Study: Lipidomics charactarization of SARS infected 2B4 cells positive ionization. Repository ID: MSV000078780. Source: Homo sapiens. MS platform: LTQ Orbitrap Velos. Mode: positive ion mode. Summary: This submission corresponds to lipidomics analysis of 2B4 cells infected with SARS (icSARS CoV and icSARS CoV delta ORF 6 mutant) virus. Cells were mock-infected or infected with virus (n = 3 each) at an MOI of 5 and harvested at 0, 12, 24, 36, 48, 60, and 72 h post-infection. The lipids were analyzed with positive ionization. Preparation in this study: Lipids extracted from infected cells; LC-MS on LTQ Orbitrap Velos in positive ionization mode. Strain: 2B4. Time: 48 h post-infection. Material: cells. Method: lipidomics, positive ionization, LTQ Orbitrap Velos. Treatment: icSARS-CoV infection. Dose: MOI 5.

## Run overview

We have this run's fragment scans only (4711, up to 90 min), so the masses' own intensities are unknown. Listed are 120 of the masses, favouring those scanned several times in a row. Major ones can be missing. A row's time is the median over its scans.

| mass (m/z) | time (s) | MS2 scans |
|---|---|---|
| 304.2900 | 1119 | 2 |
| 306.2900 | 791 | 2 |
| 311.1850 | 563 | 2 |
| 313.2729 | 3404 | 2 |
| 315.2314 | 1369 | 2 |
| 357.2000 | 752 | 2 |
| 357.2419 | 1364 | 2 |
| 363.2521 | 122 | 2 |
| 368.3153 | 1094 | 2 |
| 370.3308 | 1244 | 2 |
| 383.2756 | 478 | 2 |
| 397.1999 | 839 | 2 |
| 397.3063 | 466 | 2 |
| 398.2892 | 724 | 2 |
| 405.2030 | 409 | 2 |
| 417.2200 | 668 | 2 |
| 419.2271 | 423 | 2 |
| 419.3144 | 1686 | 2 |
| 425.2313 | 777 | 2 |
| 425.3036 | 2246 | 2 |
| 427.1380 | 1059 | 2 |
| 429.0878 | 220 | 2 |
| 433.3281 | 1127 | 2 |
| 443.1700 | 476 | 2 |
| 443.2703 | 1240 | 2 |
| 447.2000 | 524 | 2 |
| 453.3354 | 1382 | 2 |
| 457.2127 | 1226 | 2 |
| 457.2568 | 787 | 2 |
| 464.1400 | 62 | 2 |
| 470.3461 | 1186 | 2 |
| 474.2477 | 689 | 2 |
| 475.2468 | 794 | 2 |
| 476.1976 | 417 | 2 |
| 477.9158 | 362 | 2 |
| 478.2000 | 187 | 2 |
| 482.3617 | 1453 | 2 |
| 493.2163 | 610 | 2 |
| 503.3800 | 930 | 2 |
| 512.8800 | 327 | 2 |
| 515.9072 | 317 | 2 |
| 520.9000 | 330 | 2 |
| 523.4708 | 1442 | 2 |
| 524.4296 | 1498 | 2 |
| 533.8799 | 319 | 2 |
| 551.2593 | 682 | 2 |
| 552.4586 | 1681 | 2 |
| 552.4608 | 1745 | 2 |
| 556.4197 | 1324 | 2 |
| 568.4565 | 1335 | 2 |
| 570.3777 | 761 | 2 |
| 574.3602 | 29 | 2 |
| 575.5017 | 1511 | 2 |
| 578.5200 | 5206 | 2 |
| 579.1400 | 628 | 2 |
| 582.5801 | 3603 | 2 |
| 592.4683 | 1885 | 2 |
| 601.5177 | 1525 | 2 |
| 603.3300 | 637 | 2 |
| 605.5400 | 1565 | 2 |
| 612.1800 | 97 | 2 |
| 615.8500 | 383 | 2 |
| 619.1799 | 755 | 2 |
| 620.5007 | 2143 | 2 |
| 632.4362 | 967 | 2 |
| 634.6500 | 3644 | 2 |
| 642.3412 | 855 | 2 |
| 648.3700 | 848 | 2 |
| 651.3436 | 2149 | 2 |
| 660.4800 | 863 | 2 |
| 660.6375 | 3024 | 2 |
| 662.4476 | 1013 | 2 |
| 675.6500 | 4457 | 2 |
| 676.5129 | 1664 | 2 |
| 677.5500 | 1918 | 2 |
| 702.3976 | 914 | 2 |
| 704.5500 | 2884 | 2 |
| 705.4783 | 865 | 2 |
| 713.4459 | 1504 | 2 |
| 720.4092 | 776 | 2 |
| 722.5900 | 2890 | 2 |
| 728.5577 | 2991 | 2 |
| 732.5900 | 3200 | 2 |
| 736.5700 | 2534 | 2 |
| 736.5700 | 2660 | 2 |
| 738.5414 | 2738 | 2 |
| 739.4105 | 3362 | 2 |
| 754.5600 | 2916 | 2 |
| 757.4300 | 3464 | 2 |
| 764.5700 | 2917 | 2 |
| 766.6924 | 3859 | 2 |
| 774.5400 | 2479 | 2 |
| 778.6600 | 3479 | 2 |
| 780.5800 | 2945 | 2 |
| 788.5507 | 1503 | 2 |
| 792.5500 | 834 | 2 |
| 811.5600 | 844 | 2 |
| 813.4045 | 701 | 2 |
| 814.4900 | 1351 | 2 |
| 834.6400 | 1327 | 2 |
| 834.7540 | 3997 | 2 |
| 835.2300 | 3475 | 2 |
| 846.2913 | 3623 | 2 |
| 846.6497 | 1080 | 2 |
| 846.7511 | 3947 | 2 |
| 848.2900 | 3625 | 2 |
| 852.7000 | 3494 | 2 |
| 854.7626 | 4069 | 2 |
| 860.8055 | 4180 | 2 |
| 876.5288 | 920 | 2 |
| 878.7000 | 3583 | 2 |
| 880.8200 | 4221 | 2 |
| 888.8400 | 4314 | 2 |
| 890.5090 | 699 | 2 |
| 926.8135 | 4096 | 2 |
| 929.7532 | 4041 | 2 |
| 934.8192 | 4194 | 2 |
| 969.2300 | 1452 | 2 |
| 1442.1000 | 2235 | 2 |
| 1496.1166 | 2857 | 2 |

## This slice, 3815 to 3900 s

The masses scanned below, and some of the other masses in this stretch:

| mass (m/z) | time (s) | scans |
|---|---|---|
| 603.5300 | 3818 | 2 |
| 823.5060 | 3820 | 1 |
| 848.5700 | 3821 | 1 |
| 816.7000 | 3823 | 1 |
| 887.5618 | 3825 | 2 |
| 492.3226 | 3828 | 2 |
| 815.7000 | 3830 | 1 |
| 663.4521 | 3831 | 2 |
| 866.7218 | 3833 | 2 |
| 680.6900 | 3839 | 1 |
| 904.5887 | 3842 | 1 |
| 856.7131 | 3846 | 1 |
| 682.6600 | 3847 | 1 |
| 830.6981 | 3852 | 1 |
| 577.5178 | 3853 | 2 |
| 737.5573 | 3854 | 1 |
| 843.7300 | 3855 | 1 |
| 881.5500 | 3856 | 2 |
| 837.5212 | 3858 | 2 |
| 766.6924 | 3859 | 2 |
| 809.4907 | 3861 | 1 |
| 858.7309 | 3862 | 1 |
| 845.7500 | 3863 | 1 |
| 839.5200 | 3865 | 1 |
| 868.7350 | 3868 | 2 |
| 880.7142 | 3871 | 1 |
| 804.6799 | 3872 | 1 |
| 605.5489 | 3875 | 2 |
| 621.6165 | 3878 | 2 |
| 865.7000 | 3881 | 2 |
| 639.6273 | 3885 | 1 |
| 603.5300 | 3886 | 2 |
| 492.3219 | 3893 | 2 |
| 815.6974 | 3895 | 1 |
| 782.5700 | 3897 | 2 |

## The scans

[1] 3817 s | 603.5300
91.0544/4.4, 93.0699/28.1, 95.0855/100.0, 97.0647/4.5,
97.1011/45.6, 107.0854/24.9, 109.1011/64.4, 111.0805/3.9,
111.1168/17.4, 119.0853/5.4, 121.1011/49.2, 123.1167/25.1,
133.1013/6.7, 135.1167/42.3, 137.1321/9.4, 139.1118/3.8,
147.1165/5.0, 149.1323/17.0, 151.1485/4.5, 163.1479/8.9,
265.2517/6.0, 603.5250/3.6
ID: Likely formula C39H72O5 ([M+H-H2O]+, ion C39H71O4+). Likely class: Glycerolipids.
Peaks: 265.2517 C18H33O+; 163.1479 C12H19+; 151.1485 C11H19+; 149.1323 C11H17+; 147.1165 C11H15+; 137.1321 C10H17+; 135.1167 C10H15+; 133.1013 C10H13+; 123.1167 C9H15+; 121.1011 C9H13+; 119.0853 C9H11+; 111.1168 C8H15+; 109.1011 C8H13+; 107.0854 C8H11+; 97.1011 C7H13+; 97.0647 C6H9O+; 95.0855 C7H11+; 93.0699 C7H9+; 91.0544 C7H7+

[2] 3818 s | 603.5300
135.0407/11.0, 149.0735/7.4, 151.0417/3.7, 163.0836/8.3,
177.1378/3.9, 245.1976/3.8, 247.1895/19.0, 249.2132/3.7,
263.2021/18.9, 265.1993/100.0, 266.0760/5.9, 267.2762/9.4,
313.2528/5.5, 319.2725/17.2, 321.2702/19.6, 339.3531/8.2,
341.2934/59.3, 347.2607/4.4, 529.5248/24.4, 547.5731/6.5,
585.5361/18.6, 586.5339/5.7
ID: Tentative composition C39H71O4+. This scan alone may not settle the call. Much of the strong signal is not assigned to this ion.

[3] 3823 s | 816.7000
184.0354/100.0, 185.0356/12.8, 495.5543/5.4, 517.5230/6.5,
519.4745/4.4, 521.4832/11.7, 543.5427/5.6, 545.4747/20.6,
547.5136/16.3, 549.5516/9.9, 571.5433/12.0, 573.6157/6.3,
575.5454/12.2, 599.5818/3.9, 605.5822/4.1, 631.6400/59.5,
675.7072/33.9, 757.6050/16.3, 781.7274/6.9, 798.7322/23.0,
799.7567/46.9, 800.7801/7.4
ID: Tentative composition C47H96N2O6P+. What was isolated is the M+1 isotope of that ion.

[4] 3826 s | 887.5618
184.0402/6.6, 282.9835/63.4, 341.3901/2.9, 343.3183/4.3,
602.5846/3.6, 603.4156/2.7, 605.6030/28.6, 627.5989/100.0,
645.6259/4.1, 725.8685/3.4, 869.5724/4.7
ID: Likely formula C45H85O13P ([M+Na]+, ion C45H85NaO13P+). This scan alone may not settle the call.
Peaks: 605.6030 C44H77+

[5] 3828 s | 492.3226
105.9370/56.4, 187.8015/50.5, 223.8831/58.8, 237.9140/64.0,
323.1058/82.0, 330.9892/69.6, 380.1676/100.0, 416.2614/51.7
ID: Tentative composition C28H47NO4P+. Another ion of the same compound would help confirm this.

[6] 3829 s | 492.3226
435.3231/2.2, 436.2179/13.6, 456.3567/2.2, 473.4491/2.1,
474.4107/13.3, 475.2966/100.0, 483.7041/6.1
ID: Tentative composition C28H47NO4P+. Another ion of the same compound would help confirm this.
Peaks: 475.2966 C28H44O4P+

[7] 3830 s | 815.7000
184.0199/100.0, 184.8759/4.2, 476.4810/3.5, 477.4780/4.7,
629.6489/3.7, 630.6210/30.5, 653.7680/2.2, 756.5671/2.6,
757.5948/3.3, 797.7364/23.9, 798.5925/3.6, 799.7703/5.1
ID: Tentative composition C47H96N2O6P+. This scan alone may not settle the call.

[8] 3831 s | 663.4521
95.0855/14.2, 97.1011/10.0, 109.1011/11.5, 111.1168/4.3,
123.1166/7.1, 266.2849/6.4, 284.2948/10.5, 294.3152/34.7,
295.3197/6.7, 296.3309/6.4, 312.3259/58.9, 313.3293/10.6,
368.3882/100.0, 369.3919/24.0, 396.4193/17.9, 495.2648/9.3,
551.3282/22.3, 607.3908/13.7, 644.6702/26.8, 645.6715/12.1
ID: Ion formula C42H64O4P+; adduct and structure open. This scan alone may not settle the call.

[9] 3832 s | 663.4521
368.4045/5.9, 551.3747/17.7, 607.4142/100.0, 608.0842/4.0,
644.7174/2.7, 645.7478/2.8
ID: Tentative composition C42H64O4P+. This scan alone may not settle the call.

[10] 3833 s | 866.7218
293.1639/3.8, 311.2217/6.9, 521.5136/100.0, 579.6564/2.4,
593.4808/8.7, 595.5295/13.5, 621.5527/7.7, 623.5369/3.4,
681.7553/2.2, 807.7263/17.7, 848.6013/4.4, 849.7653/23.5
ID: Tentative composition C55H96NO6+. Likely class: Glycerolipids.
Peaks: 595.5295 C37H71O5+; 311.2217 C18H31O4+

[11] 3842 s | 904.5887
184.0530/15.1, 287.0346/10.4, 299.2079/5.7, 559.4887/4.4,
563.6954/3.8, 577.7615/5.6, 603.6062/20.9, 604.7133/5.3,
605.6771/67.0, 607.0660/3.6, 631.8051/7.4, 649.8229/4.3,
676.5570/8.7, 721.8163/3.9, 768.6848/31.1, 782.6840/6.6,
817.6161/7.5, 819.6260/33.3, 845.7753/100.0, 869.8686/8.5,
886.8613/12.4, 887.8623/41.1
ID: Tentative composition C47H87NO13P+. Much of the strong signal is not assigned to this ion.

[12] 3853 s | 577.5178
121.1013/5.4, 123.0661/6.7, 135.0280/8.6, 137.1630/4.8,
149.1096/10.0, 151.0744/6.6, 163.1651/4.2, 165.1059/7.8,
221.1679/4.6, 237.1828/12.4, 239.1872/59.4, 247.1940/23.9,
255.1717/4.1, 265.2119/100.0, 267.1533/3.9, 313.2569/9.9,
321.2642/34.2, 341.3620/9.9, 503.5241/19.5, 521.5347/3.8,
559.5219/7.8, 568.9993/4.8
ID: Ion formula C37H69O4+; adduct and structure open. This scan alone may not settle the call. Much of the strong signal is not assigned to this ion.

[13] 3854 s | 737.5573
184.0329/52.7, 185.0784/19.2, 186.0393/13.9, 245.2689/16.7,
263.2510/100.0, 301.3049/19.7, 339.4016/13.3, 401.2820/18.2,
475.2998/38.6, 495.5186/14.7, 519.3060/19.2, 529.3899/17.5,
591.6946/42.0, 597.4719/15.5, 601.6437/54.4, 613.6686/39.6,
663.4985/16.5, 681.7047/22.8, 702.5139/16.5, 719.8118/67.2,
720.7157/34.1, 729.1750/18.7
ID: Tentative composition C42H78N2O6P+. This scan alone may not settle the call.

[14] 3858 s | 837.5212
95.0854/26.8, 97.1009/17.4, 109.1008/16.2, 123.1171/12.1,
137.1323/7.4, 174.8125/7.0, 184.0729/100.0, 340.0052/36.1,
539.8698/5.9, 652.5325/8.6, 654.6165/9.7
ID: Small ions: 137.1323 C10H17+, 123.1171 C9H15+, 109.1008 C8H13+, 97.1009 C7H13+, 95.0854 C7H11+.

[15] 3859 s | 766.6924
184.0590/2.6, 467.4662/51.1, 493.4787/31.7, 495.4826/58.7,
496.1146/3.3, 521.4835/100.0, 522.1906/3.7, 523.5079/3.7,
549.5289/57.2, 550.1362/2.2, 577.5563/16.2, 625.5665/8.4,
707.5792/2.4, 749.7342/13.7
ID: Tentative composition C47H92NO6+. This scan alone may not settle the call.

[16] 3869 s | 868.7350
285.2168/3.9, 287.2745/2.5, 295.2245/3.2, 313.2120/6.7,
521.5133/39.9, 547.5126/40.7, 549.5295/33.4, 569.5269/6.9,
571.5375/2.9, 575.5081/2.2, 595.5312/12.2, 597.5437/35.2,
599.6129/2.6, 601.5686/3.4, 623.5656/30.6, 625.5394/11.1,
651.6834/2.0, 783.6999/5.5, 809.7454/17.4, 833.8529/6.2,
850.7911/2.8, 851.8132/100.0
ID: Tentative composition C55H98NO6+.

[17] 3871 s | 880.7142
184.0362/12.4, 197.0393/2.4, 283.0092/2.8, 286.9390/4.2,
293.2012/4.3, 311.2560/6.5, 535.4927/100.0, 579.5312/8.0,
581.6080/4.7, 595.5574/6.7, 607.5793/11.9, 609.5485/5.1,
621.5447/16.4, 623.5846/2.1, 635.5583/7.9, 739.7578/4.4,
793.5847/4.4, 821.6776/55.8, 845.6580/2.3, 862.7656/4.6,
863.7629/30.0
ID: Tentative composition C52H99NO7P+.
Peaks: 821.6776 C50H94O6P+; 607.5793 C43H75O+; 579.5312 C37H71O4+; 184.0362 C4H11NO5P+

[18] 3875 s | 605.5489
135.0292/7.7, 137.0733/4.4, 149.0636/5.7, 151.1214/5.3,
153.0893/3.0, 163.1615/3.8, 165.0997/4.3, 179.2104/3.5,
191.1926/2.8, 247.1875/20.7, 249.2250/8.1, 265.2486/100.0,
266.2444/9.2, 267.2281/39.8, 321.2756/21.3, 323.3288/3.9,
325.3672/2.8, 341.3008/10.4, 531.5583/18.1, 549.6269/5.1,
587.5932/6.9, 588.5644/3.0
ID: Tentative composition C39H73O4+. Much of the strong signal is not assigned to this ion.

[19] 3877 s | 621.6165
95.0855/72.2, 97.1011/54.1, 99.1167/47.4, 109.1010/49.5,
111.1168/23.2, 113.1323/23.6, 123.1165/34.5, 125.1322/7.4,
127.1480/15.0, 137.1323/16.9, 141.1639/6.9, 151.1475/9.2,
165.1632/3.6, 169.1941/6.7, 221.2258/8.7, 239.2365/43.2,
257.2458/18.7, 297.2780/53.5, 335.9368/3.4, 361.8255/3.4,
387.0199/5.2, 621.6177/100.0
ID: Tentative composition C41H81O3+. This scan alone may not settle the call.
Peaks: 621.6177 precursor; 297.2780 C19H37O2+; 239.2365 C16H31O+; 221.2258 C16H29+; 169.1941 C12H25+; 165.1632 C12H21+; 151.1475 C11H19+; 141.1639 C10H21+; 137.1323 C10H17+; 127.1480 C9H19+; 125.1322 C9H17+; 123.1165 C9H15+; 113.1323 C8H17+; 111.1168 C8H15+; 109.1010 C8H13+; 99.1167 C7H15+; 97.1011 C7H13+; 95.0855 C7H11+

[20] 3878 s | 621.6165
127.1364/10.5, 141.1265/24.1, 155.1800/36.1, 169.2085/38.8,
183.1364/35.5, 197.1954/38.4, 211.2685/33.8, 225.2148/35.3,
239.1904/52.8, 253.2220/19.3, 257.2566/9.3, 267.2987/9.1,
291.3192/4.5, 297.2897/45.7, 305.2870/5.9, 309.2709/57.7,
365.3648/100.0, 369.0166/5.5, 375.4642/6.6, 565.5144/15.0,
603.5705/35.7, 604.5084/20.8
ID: Tentative composition C41H81O3+. This scan alone may not settle the call. Much of the strong signal is not assigned to this ion.

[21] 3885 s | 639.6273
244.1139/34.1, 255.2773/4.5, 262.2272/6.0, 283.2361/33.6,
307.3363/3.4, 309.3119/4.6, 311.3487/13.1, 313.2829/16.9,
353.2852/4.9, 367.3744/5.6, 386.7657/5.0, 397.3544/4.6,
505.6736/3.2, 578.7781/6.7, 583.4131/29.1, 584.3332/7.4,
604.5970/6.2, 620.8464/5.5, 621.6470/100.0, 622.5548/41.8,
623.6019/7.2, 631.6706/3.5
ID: Tentative composition C41H83O4+. This scan alone may not settle the call. Much of the strong signal is not assigned to this ion.

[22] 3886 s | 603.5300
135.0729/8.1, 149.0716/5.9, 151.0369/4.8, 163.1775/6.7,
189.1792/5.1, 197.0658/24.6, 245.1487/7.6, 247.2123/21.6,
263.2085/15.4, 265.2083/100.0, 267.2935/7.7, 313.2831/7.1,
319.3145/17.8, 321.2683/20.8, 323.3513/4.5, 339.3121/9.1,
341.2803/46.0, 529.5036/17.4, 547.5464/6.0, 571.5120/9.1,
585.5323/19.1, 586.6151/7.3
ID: Tentative composition C39H71O4+. This scan alone may not settle the call. Much of the strong signal is not assigned to this ion.

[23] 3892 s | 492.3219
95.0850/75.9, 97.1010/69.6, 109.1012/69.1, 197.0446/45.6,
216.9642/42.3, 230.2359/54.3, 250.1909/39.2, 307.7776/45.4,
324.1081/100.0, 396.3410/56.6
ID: Tentative composition C28H47NO4P+. Another ion of the same compound would help confirm this.

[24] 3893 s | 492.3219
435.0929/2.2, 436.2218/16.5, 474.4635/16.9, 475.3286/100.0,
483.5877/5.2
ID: Tentative composition C28H47NO4P+. Another ion of the same compound would help confirm this. Much of the strong signal is not assigned to this ion.

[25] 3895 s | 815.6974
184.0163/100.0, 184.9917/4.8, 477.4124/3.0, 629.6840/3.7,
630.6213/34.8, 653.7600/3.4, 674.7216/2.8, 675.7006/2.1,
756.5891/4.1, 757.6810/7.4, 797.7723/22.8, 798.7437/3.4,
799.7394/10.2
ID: Probably SM 42:1;O2, C47H95N2O6P, as [M+H]+.
Peaks: 757.6810 C46H94O5P+; 184.0163 C7H7NO3P+

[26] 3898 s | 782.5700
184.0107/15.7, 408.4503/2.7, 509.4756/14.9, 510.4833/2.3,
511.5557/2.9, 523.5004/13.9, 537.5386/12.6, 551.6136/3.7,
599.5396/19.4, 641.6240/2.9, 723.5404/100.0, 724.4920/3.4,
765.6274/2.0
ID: Tentative composition C44H81NO8P+. This scan alone may not settle the call. Much of the strong signal is not assigned to this ion.

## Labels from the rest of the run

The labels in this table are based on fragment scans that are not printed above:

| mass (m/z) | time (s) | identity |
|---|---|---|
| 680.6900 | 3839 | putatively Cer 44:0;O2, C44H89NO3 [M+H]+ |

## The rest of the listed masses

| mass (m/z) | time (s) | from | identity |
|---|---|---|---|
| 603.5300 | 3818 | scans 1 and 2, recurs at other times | probably C39H72O5 [M+H-H2O]+ (perhaps background, or a peak's tail) |
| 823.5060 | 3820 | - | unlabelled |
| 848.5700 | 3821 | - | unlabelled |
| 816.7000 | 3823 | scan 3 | perhaps an isotope peak of C47H96N2O6P+ |
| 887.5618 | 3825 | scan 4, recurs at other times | probably C45H85O13P [M+Na]+ (perhaps background, or a peak's tail) |
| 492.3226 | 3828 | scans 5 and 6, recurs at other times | tentatively C28H47NO4P+ (perhaps background, or a peak's tail) |
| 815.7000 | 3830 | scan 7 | tentatively C47H96N2O6P+ |
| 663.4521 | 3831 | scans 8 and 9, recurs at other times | probably C42H64O4P+ (perhaps background, or a peak's tail) |
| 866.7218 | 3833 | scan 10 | tentatively C55H96NO6+ |
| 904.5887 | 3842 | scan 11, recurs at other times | tentatively C47H87NO13P+ (the spectrum may be mixed) (perhaps background, or a peak's tail) |
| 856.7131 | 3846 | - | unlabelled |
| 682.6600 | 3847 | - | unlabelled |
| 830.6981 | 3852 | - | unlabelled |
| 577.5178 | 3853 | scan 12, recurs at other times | probably C37H69O4+ (the spectrum may be mixed) (perhaps background, or a peak's tail) |
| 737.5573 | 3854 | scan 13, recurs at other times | tentatively C42H78N2O6P+ (perhaps background, or a peak's tail) |
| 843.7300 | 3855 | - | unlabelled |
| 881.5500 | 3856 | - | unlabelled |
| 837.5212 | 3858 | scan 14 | unlabelled |
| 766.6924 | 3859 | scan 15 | tentatively C47H92NO6+ |
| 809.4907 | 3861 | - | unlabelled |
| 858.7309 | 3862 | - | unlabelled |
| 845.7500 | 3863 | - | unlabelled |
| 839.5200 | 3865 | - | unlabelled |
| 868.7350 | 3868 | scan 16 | tentatively C55H98NO6+ |
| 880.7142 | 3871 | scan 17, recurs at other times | tentatively C52H99NO7P+ (perhaps background, or a peak's tail) |
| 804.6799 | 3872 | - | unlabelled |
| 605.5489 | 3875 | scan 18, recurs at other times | tentatively C39H73O4+ (the spectrum may be mixed) (perhaps background, or a peak's tail) |
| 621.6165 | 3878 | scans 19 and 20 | tentatively C41H81O3+ |
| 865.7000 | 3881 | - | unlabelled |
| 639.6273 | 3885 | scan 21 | tentatively C41H83O4+ (the spectrum may be mixed) |
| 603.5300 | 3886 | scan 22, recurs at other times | tentatively C39H71O4+ (the spectrum may be mixed) (perhaps background, or a peak's tail) |
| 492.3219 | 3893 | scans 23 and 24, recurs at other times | tentatively C28H47NO4P+ (perhaps background, or a peak's tail) |
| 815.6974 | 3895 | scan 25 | likely SM 42:1;O2, C47H95N2O6P [M+H]+ |
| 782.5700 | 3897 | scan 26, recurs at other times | tentatively C44H81NO8P+ (the spectrum may be mixed) (perhaps background, or a peak's tail) |